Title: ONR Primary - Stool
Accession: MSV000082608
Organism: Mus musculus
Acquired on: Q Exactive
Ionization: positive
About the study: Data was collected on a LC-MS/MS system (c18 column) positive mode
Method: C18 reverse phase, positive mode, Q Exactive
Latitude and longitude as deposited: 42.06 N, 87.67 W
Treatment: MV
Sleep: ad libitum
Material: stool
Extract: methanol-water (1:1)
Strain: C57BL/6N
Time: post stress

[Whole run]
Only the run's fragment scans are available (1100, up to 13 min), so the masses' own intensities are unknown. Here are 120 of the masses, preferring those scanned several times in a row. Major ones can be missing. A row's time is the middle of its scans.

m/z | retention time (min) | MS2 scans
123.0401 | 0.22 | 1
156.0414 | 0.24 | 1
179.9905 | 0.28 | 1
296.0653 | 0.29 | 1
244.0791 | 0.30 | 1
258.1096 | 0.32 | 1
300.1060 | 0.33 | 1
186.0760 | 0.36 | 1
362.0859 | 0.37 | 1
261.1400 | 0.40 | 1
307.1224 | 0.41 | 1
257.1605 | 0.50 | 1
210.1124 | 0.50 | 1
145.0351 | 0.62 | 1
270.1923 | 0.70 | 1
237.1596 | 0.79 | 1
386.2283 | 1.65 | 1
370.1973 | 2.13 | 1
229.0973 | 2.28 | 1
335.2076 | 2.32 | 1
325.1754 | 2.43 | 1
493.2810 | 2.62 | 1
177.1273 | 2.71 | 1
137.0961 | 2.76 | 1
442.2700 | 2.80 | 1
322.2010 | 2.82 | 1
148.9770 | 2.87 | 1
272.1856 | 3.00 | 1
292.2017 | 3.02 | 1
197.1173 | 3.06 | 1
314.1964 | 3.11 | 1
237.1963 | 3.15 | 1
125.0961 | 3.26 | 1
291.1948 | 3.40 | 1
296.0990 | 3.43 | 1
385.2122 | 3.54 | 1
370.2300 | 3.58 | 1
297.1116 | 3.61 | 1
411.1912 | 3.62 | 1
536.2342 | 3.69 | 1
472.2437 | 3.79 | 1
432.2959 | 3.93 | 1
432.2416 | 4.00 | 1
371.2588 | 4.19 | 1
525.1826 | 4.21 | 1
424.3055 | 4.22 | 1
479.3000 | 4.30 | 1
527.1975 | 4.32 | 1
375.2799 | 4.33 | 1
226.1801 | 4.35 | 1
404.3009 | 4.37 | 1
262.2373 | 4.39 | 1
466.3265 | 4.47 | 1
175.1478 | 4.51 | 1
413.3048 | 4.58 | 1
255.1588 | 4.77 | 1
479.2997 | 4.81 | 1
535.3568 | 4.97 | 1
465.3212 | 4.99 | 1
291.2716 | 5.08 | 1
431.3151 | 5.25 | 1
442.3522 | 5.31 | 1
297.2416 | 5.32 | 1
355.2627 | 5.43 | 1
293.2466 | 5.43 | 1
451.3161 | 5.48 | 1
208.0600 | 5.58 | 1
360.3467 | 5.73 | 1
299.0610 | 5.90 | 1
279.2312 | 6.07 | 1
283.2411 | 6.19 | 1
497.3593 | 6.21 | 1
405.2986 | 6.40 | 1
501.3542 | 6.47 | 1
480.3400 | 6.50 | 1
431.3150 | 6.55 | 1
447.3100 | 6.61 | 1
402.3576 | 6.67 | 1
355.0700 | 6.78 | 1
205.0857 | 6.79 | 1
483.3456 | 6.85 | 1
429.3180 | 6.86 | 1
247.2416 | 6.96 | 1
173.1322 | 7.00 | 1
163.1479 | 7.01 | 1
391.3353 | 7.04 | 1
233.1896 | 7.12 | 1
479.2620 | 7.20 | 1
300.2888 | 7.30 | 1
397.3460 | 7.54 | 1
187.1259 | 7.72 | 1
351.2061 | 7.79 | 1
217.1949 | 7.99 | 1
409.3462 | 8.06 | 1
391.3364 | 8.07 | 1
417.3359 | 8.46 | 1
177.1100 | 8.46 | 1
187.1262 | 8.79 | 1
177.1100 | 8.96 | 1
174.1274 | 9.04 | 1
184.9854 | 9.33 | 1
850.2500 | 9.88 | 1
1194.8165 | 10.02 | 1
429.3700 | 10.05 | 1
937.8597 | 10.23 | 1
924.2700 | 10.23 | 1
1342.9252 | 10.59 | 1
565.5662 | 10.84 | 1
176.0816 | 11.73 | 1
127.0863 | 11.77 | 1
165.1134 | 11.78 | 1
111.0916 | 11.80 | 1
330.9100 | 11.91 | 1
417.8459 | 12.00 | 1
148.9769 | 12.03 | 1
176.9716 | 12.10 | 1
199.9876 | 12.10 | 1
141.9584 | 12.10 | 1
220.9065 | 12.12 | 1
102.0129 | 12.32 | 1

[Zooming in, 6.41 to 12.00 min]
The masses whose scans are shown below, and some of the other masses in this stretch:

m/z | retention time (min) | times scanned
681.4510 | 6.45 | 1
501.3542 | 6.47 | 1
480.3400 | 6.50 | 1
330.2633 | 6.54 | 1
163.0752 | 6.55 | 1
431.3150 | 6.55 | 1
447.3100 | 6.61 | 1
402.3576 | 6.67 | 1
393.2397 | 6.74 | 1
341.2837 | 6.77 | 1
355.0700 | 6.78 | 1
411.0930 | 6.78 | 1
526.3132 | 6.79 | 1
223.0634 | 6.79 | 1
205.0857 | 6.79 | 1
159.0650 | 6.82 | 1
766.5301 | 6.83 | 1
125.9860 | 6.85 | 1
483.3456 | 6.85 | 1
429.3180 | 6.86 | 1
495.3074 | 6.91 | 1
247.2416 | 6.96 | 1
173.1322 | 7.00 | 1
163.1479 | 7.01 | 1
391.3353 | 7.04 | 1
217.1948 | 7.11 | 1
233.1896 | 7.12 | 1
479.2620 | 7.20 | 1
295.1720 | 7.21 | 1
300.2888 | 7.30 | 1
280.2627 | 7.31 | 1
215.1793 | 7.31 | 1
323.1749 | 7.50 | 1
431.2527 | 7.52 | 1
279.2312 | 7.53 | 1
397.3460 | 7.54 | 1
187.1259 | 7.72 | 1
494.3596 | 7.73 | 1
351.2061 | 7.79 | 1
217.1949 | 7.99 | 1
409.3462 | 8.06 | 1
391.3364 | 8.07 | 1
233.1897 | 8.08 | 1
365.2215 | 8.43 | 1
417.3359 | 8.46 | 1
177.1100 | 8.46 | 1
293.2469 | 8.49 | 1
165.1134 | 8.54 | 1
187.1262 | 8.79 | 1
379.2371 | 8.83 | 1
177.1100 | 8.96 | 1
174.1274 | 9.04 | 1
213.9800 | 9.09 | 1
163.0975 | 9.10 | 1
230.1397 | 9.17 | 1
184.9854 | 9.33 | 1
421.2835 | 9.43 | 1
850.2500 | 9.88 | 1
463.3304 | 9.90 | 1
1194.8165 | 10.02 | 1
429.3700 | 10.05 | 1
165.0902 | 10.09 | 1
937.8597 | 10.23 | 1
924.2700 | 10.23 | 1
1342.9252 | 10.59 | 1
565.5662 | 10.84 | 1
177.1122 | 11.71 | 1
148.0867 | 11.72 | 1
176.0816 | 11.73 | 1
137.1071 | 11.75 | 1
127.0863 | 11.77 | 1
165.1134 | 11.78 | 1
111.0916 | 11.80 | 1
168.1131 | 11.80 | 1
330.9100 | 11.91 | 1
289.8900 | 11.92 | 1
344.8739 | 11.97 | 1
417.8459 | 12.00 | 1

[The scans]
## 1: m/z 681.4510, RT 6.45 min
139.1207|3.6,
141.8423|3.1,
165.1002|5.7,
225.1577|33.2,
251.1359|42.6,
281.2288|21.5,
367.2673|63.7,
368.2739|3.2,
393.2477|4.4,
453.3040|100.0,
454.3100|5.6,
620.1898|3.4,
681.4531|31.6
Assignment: Ion formula probably C32H62N6NaO8+.
Peaks:
  165.1002: C7H14N2NaO+
  225.1577: C10H22N2NaO2+
  281.2288: C10H29N6O3+
  681.4531: C32H62N6NaO8+ precursor

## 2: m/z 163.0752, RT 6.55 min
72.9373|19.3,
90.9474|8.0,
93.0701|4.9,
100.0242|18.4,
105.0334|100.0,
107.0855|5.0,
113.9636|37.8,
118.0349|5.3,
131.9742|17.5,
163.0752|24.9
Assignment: Ion formula C10H11O2+; adduct and structure open.
Peaks:
  93.0701: C7H9+ (loss of C3H2O2)
  105.0334: C7H5O+ (loss of C3H6O)
  107.0855: C8H11+ (loss of C2O2)
  163.0752: C10H11O2+ precursor

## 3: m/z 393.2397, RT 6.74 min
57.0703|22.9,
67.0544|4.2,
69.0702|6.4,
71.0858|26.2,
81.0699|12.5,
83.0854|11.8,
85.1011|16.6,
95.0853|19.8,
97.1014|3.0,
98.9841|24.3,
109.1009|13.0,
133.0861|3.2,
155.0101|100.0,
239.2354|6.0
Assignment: Ion formula C19H38O6P+; adduct and structure open. Likely class: Glycerophospholipids.
Peaks:
  57.0703: C4H9+
  67.0544: C5H7+
  69.0702: C5H9+
  71.0858: C5H11+
  81.0699: C6H9+
  83.0854: C6H11+
  85.1011: C6H13+
  95.0853: C7H11+
  98.9841: H4O4P+
  109.1009: C8H13+
  155.0101: C3H8O5P+

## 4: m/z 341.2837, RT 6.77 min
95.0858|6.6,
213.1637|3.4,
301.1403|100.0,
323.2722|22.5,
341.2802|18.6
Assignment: Ion formula C24H37O+; adduct and structure open. Much of the strong signal is not assigned to this ion.

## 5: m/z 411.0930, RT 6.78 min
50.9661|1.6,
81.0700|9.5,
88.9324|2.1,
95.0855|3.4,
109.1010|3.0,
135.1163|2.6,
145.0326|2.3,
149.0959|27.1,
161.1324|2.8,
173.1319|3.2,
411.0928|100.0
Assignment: Candidate ion formulas, none certain: C18H19O11+, score 0.43. Small ions: 173.1319 C13H17+, 161.1324 C12H17+, 149.0959 C10H13O+, 135.1163 C10H15+, 109.1010 C8H13+, 95.0855 C7H11+, 81.0700 C6H9+.

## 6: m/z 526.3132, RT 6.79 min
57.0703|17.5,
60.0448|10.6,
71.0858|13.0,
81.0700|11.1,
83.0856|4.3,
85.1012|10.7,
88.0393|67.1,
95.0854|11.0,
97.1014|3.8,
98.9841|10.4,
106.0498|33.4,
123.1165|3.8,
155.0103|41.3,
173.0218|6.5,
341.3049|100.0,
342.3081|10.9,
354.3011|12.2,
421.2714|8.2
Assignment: Tentatively the lipid LPS 18:0 (C24H48NO9P, [M+H]+).
Peaks:
  57.0703: C4H9+
  60.0448: C2H6NO+
  71.0858: C5H11+
  81.0700: C6H9+
  83.0856: C6H11+
  85.1012: C6H13+
  88.0393: C3H6NO2+
  95.0854: C7H11+
  98.9841: H4O4P+
  106.0498: C3H8NO3+
  155.0103: C3H8O5P+
  173.0218: C3H10O6P+
  341.3049: C21H41O3+ (loss of C3H8NO6P)
  354.3011: C21H40NO3+ (loss of C3H9O6P)
  421.2714: C21H42O6P+ (loss of C3H7NO3)

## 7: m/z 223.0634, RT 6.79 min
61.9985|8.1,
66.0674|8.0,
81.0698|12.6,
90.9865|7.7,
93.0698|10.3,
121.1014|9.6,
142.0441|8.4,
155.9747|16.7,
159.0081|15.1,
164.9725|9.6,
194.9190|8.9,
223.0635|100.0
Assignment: Likely inorganic or metal-containing ion. A better scan would help confirm this.

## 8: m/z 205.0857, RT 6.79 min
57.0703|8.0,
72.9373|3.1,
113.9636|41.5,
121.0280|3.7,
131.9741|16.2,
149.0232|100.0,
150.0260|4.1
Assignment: [M+H-H2O]+ of C12H14O4, probably Monobutyl phthalate, CCCCOC(=O)c1ccccc1C(=O)O. Likely class: Benzene and substituted derivatives.
Peaks:
  57.0703: C4H9+ from *CCCC
  149.0232: C8H5O3+ from *C(=O)c1ccccc1C(=O)O
Chance of each structure for C12H14O4 [M+H-H2O]+:
  Monobutyl phthalate, CCCCOC(=O)c1ccccc1C(=O)O: 0.74
  something else: 0.26

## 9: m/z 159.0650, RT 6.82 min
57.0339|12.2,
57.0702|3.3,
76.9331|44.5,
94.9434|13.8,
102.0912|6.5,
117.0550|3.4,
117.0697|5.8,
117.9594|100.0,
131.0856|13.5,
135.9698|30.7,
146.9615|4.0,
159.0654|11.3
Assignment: Likely inorganic or metal-containing ion. A better scan would help confirm this.

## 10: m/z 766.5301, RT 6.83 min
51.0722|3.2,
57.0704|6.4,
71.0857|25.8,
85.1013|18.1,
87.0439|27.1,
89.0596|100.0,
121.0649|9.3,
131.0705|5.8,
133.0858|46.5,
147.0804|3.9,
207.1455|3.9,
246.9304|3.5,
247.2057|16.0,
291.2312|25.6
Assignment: Tentatively CCCCCCCCCc1ccc(OCCOCCOCCOCCOCCOCCOCCOCCOCCOCCOCCOCCO)cc1 or a related isomer (C39H72O13, [M+NH4]+). Likely class: Phenol ethers.
Peaks:
  57.0704: C4H9+
  71.0857: C5H11+
  85.1013: C6H13+
  87.0439: C4H7O2+
  89.0596: C4H9O2+
  121.0649: C8H9O+
  131.0705: C6H11O3+
  133.0858: C6H13O3+
  247.2057: C17H27O+
  291.2312: C19H31O2+
Chance of each structure for C39H72O13 [M+NH4]+:
  CCCCCCCCCc1ccc(OCCOCCOCCOCCOCCOCCOCCOCCOCCOCCOCCOCCO)cc1: 0.34
  CCCCCCC(C)(C)c1ccc(OCCOCCOCCOCCOCCOCCOCCOCCOCCOCCOCCOCCO)cc1: 0.10
  CCC(C)CCC(CC)c1ccc(OCCOCCOCCOCCOCCOCCOCCOCCOCCOCCOCCOCCO)cc1: 0.06
  CCCCC(CCCC)c1ccc(OCCOCCOCCOCCOCCOCCOCCOCCOCCOCCOCCOCCO)cc1: 0.03
  something else: 0.47

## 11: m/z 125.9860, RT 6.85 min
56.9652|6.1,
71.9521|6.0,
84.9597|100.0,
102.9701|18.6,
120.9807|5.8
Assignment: Likely calcium adduct ion: CaC3H4NO2+.

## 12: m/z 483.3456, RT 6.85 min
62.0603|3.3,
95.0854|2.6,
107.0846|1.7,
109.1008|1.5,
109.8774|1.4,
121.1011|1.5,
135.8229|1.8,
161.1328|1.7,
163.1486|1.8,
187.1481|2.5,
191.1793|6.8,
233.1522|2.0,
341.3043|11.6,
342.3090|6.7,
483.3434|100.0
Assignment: Small ions: 163.1486 C12H19+, 161.1328 C12H17+, 121.1011 C9H13+, 109.1008 C8H13+, 95.0854 C7H11+, 62.0603 C2H8NO+.

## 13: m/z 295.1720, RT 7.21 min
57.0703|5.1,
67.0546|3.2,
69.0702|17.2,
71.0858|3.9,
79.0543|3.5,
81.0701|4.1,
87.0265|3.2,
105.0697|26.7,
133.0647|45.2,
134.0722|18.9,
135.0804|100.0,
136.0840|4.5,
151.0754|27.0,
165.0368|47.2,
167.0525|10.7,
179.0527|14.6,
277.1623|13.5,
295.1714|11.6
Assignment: Ion formula probably C17H27O2S+.
Peaks:
  57.0703: C4H9+
  69.0702: C5H9+
  81.0701: C6H9+
  105.0697: C8H9+ (loss of C9H18O2S)
  133.0647: C9H9O+ (loss of C8H18OS)
  134.0722: C9H10O+•
  135.0804: C9H11O+ (loss of C8H16OS)
  151.0754: C9H11O2+ (loss of C8H16S)
  165.0368: C9H9OS+ (loss of C8H18O)
  167.0525: C9H11OS+ (loss of C8H16O)
  179.0527: C10H11OS+ (loss of C7H16O)
  277.1623: C17H25OS+ (loss of H2O)
  295.1714: C17H27O2S+ precursor

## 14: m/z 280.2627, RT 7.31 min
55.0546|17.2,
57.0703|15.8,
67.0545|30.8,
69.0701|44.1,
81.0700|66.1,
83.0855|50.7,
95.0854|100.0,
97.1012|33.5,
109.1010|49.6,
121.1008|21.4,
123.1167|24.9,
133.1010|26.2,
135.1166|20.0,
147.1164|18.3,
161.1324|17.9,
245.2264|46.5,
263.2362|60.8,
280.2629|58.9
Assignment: Ion formula C18H34NO+; adduct and structure open. Likely class: Fatty Acyls.
Peaks:
  55.0546: C4H7+
  57.0703: C4H9+
  67.0545: C5H7+
  69.0701: C5H9+
  81.0700: C6H9+ (loss of C12H25NO)
  83.0855: C6H11+ (loss of C12H23NO)
  95.0854: C7H11+ (loss of C11H23NO)
  97.1012: C7H13+ (loss of C11H21NO)
  109.1010: C8H13+ (loss of C10H21NO)
  121.1008: C9H13+ (loss of C9H21NO)
  123.1167: C9H15+ (loss of C9H19NO)
  133.1010: C10H13+
  135.1166: C10H15+ (loss of C8H19NO)
  147.1164: C11H15+
  245.2264: C18H29+ (loss of H2O + NH3)
  263.2362: C18H31O+ (loss of NH3)
  280.2629: C18H34NO+ precursor

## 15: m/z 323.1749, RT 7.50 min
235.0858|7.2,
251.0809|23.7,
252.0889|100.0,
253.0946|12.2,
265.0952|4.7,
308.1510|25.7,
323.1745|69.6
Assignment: Tentatively 1-(methylamino)-4-(pentylamino)anthracene-9,10-dione, CCCCCNc1ccc(NC)c2c1C(=O)c1ccccc1C2=O or a related isomer (C20H22N2O2, [M+H]+). Likely class: Anthracenes.
Peaks:
  235.0858: C15H11N2O+ (loss of C5H12O)
  251.0809: C15H11N2O2+ (loss of C5H12)
  252.0889: C15H12N2O2+•
  308.1510: C19H20N2O2+•
  323.1745: C20H23N2O2+ precursor
Chance of each structure for C20H22N2O2 [M+H]+:
  1-(methylamino)-4-(pentylamino)anthracene-9,10-dione, CCCCCNc1ccc(NC)c2c1C(=O)c1ccccc1C2=O: 0.13
  something else: 0.87

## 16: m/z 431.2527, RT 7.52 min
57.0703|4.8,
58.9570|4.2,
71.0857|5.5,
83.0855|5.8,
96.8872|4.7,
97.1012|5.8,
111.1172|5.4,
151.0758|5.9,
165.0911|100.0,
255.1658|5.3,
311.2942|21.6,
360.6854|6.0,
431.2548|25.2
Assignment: Likely formula C20H41O6P ([M+Na]+, ion C20H41NaO6P+). This ion alone may not settle the call.
Peaks:
  57.0703: C4H9+
  71.0857: C5H11+
  83.0855: C6H11+
  97.1012: C7H13+
  111.1172: C8H15+
  151.0758: C9H11O2+
  165.0911: C10H13O2+
  431.2548: C20H41NaO6P+ precursor

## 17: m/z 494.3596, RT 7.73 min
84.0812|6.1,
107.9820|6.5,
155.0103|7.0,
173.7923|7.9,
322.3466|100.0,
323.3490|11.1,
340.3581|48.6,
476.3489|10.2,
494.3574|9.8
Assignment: C25H52NO6P, seen as [M+H]+: LPE O-20:1. Compound class: ether lysophosphatidylethanolamine.
Peaks:
  84.0812: C5H10N+
  155.0103: C3H8O5P+
  322.3466: C22H44N+ (loss of C3H9O6P)
  340.3581: C22H46NO+ (loss of C3H7O5P)
  494.3574: C25H53NO6P+ precursor

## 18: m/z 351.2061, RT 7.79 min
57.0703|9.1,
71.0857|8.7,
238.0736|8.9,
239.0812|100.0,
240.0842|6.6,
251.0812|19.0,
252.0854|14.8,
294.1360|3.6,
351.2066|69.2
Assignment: Likely 1,4-Bis(butylamino)anthracene-9,10-dione, CCCCNc1ccc(NCCCC)c2c1C(=O)c1ccccc1C2=O or a close isomer (C22H26N2O2, [M+H]+). Likely class: Anthracenes.
Peaks:
  57.0703: C4H9+
  71.0857: C5H11+
  239.0812: C14H11N2O2+ (loss of C8H16)
  251.0812: C15H11N2O2+ (loss of C7H16)
  351.2066: C22H27N2O2+ precursor
Chance of each structure for C22H26N2O2 [M+H]+:
  1,4-Bis(butylamino)anthracene-9,10-dione, CCCCNc1ccc(NCCCC)c2c1C(=O)c1ccccc1C2=O: 0.17
  1-amino-4-(octylamino)anthracene-9,10-dione, CCCCCCCCNc1ccc(N)c2c1C(=O)c1ccccc1C2=O: 0.16
  something else: 0.67

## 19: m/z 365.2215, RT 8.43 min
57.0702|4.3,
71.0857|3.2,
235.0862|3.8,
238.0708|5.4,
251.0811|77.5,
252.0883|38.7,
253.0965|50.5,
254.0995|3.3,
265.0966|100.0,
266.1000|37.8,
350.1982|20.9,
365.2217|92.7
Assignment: Likely formula C23H28N2O2 ([M+H]+, ion C23H29N2O2+). Likely class: Anthracenes.
Peaks:
  57.0702: C4H9+
  251.0811: C15H11N2O2+ (loss of C8H18)
  252.0883: C15H12N2O2+•
  253.0965: C15H13N2O2+ (loss of C8H16)
  265.0966: C16H13N2O2+ (loss of C7H16)
  350.1982: C22H26N2O2+•
  365.2217: C23H29N2O2+ precursor
Chance of each structure for C23H28N2O2 [M+H]+:
  1-(methylamino)-4-(octylamino)anthracene-9,10-dione, CCCCCCCCNc1ccc(NC)c2c1C(=O)c1ccccc1C2=O: 0.47
  1-(2-ethylhexylamino)-4-(methylamino)anthracene-9,10-dione, CCCCC(CC)CNc1ccc(NC)c2c1C(=O)c1ccccc1C2=O: 0.18
  something else: 0.35

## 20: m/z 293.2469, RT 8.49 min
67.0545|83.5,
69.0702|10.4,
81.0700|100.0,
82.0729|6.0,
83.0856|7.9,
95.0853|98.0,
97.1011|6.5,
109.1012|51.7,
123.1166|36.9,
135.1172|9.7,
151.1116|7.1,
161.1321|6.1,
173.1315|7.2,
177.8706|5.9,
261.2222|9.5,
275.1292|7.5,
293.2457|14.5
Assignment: Ion formula C19H33O2+; adduct and structure open. Likely class: Fatty Acyls.
Peaks:
  67.0545: C5H7+
  69.0702: C5H9+
  81.0700: C6H9+
  83.0856: C6H11+
  95.0853: C7H11+ (loss of C12H22O2)
  97.1011: C7H13+ (loss of C12H20O2)
  109.1012: C8H13+ (loss of C11H20O2)
  123.1166: C9H15+ (loss of C10H18O2)
  135.1172: C10H15+ (loss of C9H18O2)
  151.1116: C10H15O+ (loss of C9H18O)
  161.1321: C12H17+ (loss of C7H16O2)
  261.2222: C18H29O+ (loss of CH4O)
  293.2457: C19H33O2+ precursor

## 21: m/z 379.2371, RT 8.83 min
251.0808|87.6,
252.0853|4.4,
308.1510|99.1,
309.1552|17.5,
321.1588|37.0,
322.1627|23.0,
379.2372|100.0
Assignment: Likely formula C24H30N2O2 ([M+H]+, ion C24H31N2O2+). Likely class: Anthracenes.
Peaks:
  251.0808: C15H11N2O2+ (loss of C9H20)
  308.1510: C19H20N2O2+•
  321.1588: C20H21N2O2+ (loss of C4H10)
  379.2372: C24H31N2O2+ precursor
Chance of each structure for C24H30N2O2 [M+H]+:
  1,4-bis(pentylamino)anthracene-9,10-dione, CCCCCNc1ccc(NCCCCC)c2c1C(=O)c1ccccc1C2=O: 0.48
  1,4-bis(3-methylbutylamino)anthracene-9,10-dione, CC(C)CCNc1ccc(NCCC(C)C)c2c1C(=O)c1ccccc1C2=O: 0.05
  1,4-bis(2-methylbutylamino)anthracene-9,10-dione, CCC(C)CNc1ccc(NCC(C)CC)c2c1C(=O)c1ccccc1C2=O: 0.04
  1,5-bis(pentylamino)anthracene-9,10-dione, CCCCCNc1cccc2c1C(=O)c1cccc(NCCCCC)c1C2=O: 0.03
  something else: 0.40

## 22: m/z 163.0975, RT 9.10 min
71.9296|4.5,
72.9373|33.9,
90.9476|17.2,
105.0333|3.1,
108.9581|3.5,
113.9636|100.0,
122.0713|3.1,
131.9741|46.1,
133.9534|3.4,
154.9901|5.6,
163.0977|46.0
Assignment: Ion formula probably C8H11N4+. This spectrum alone may not be enough to confirm it. Much of the strong signal is not assigned to this ion.

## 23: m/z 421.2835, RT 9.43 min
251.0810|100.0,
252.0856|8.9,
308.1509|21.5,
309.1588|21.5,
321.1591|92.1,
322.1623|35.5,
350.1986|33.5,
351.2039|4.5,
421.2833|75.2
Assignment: Likely formula C27H36N2O2 ([M+H]+, ion C27H37N2O2+). Likely class: Anthracenes.
Peaks:
  251.0810: C15H11N2O2+ (loss of C12H26)
  308.1509: C19H20N2O2+•
  309.1588: C19H21N2O2+ (loss of C8H16)
  321.1591: C20H21N2O2+ (loss of C7H16)
  350.1986: C22H26N2O2+•
  421.2833: C27H37N2O2+ precursor
Chance of each structure for C27H36N2O2 [M+H]+:
  1-(2-ethylhexylamino)-4-(pentylamino)anthracene-9,10-dione, CCCCCNc1ccc(NCC(CC)CCCC)c2c1C(=O)c1ccccc1C2=O: 0.10
  CCCCCCCCNc1ccc(NCCCCC)c2c1C(=O)c1ccccc1C2=O (in silico): 0.09
  CCCCC(CC)CNc1ccc(NCCC(C)C)c2c1C(=O)c1ccccc1C2=O: 0.09
  something else: 0.72

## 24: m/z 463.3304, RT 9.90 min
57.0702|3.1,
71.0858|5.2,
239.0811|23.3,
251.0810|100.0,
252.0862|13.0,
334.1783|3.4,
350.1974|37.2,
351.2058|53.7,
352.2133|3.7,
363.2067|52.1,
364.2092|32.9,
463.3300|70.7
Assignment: Tentatively 1,4-bis(octylamino)anthracene-9,10-dione, CCCCCCCCNc1ccc(NCCCCCCCC)c2c1C(=O)c1ccccc1C2=O or a related isomer (C30H42N2O2, [M+H]+). Likely class: Anthracenes.
Peaks:
  71.0858: C5H11+
  239.0811: C14H11N2O2+
  251.0810: C15H11N2O2+
  350.1974: C22H26N2O2+•
  351.2058: C22H27N2O2+ (loss of C8H16)
  363.2067: C23H27N2O2+ (loss of C7H16)
  463.3300: C30H43N2O2+ precursor
Chance of each structure for C30H42N2O2 [M+H]+:
  1,4-bis(octylamino)anthracene-9,10-dione, CCCCCCCCNc1ccc(NCCCCCCCC)c2c1C(=O)c1ccccc1C2=O: 0.26
  1,4-bis(2-ethylhexylamino)anthracene-9,10-dione, CCCCC(CC)CNc1ccc(NCC(CC)CCCC)c2c1C(=O)c1ccccc1C2=O: 0.26
  something else: 0.48

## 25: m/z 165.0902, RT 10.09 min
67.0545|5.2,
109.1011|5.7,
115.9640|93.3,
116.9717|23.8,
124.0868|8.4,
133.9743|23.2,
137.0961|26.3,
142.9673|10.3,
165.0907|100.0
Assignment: Ion formula probably C10H13O2+. A better scan would help confirm this. Much of the strong signal is not assigned to this ion.

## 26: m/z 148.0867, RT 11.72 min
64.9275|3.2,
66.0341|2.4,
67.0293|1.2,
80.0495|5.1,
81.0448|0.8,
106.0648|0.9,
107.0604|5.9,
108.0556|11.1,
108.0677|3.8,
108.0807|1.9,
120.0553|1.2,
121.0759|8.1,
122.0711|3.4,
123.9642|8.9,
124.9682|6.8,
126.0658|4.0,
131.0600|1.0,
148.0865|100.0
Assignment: Ion formula C8H10N3+; adduct and structure open. May be an in-source fragment.
Peaks:
  66.0341: C4H4N+ (loss of C4H6N2)
  67.0293: C3H3N2+ (loss of C5H7N)
  80.0495: C5H6N+ (loss of C3H4N2)
  81.0448: C4H5N2+ (loss of C4H5N)
  106.0648: C7H8N+ (loss of CH2N2)
  107.0604: C6H7N2+ (loss of C2H3N)
  108.0556: C5H6N3+ (loss of C3H4)
  108.0677: C6H8N2+•
  108.0807: C7H10N+ (loss of CN2)
  120.0553: C6H6N3+ (loss of C2H4)
  121.0759: C7H9N2+ (loss of HCN)
  122.0711: C6H8N3+ (loss of C2H2)
  131.0600: C8H7N2+ (loss of NH3)
  148.0865: C8H10N3+ precursor

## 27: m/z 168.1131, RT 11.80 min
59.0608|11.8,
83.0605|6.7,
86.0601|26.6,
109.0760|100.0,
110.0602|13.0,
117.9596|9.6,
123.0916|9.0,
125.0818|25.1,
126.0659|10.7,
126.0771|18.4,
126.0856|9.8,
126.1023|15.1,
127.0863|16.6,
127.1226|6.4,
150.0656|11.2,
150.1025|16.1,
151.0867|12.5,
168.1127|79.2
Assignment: Likely formula C8H13N3O ([M+H]+, ion C8H14N3O+).
Peaks:
  59.0608: C2H7N2+ (loss of C6H7NO)
  83.0605: C4H7N2+ (loss of C4H7NO)
  86.0601: C4H8NO+ (loss of C4H6N2)
  109.0760: C6H9N2+ (loss of C2H5NO)
  110.0602: C6H8NO+ (loss of C2H6N2)
  123.0916: C7H11N2+ (loss of CH3NO)
  126.0659: C5H8N3O+ (loss of C3H6)
  126.1023: C6H12N3+ (loss of C2H2O)
  127.0863: C6H11N2O+ (loss of C2H3N)
  150.1025: C8H12N3+ (loss of H2O)
  151.0867: C8H11N2O+ (loss of NH3)
  168.1127: C8H14N3O+ precursor

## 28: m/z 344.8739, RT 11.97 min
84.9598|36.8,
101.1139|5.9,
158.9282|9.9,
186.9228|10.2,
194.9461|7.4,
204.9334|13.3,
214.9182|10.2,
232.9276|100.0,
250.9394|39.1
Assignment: Likely inorganic or metal-containing ion.

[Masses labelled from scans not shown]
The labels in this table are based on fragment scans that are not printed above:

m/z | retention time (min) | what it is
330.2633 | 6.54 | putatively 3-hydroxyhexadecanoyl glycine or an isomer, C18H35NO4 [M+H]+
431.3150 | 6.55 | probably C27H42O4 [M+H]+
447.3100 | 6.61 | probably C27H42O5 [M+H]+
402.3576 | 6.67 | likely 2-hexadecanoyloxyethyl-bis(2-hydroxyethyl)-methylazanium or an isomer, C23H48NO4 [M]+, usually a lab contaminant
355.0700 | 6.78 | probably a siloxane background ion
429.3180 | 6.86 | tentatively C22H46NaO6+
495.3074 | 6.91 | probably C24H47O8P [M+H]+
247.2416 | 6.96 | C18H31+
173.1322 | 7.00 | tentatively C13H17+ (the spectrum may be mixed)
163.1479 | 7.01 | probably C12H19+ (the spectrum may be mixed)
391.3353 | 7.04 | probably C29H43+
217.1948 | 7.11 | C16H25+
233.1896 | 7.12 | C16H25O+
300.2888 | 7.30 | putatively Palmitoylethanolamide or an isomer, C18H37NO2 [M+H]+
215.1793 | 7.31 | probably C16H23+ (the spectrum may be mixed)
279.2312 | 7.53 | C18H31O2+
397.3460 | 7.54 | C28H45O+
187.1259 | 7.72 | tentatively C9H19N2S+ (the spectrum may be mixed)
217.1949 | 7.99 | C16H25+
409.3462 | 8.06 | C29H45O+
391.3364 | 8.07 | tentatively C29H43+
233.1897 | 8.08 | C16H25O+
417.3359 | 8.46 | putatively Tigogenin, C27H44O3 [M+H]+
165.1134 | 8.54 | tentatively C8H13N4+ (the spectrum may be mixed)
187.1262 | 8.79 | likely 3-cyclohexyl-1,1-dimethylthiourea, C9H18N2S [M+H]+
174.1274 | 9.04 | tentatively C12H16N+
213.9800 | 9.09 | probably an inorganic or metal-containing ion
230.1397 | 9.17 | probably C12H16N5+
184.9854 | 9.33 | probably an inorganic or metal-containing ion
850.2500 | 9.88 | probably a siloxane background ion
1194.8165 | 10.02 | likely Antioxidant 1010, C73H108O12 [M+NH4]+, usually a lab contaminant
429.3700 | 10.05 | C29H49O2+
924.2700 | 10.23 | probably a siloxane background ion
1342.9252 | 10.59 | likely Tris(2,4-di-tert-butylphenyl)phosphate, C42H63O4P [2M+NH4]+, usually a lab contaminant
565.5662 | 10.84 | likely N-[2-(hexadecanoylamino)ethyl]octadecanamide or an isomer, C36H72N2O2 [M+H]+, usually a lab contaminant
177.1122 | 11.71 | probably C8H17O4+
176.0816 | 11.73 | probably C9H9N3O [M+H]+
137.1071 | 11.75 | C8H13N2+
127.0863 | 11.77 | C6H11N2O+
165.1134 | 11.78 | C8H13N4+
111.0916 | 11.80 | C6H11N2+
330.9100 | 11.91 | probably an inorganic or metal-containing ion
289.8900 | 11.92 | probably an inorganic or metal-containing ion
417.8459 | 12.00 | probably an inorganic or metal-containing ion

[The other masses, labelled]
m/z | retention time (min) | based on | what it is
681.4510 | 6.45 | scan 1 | tentatively C32H62N6NaO8+
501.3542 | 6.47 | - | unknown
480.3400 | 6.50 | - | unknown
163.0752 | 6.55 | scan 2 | C10H11O2+
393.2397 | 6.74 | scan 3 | C19H38O6P+
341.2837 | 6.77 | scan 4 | probably C24H37O+ (the spectrum may be mixed)
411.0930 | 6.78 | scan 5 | unknown
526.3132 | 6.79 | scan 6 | tentatively LPS 18:0, C24H48NO9P [M+H]+
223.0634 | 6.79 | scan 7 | probably an inorganic or metal-containing ion
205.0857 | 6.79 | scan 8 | likely Monobutyl phthalate, C12H14O4 [M+H-H2O]+, usually a lab contaminant
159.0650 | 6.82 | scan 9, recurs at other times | probably an inorganic or metal-containing ion (perhaps background, or a peak's tail)
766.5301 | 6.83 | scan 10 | tentatively CCCCCCCCCc1ccc(OCCOCCOCCOCCOCCOCCOCCOCCOCCOCCOCCOCCO)cc1 or an isomer, C39H72O13 [M+NH4]+, usually a lab contaminant
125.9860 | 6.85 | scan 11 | probably a calcium adduct ion
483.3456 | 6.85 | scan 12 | unknown
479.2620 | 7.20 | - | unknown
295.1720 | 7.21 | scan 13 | tentatively C17H27O2S+
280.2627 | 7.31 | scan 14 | C18H34NO+
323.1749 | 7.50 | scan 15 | tentatively 1-(methylamino)-4-(pentylamino)anthracene-9,10-dione or an isomer, C20H22N2O2 [M+H]+
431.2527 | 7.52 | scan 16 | probably C20H41O6P [M+Na]+
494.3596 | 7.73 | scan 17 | putatively LPE O-20:1, C25H52NO6P [M+H]+
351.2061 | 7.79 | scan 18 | likely 1,4-Bis(butylamino)anthracene-9,10-dione or an isomer, C22H26N2O2 [M+H]+, usually a lab contaminant
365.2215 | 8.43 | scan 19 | probably C23H28N2O2 [M+H]+
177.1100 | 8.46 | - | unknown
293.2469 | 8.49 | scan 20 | C19H33O2+
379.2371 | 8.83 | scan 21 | probably C24H30N2O2 [M+H]+
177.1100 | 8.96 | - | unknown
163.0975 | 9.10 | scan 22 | tentatively C8H11N4+ (the spectrum may be mixed)
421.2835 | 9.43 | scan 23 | probably C27H36N2O2 [M+H]+
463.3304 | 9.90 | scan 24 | tentatively 1,4-bis(octylamino)anthracene-9,10-dione or an isomer, C30H42N2O2 [M+H]+, usually a lab contaminant
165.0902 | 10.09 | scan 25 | tentatively C10H13O2+ (the spectrum may be mixed)
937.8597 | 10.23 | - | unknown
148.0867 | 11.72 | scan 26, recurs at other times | C8H10N3+ (perhaps background, or a peak's tail)
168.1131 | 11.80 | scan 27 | probably C8H13N3O [M+H]+
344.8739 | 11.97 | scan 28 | probably an inorganic or metal-containing ion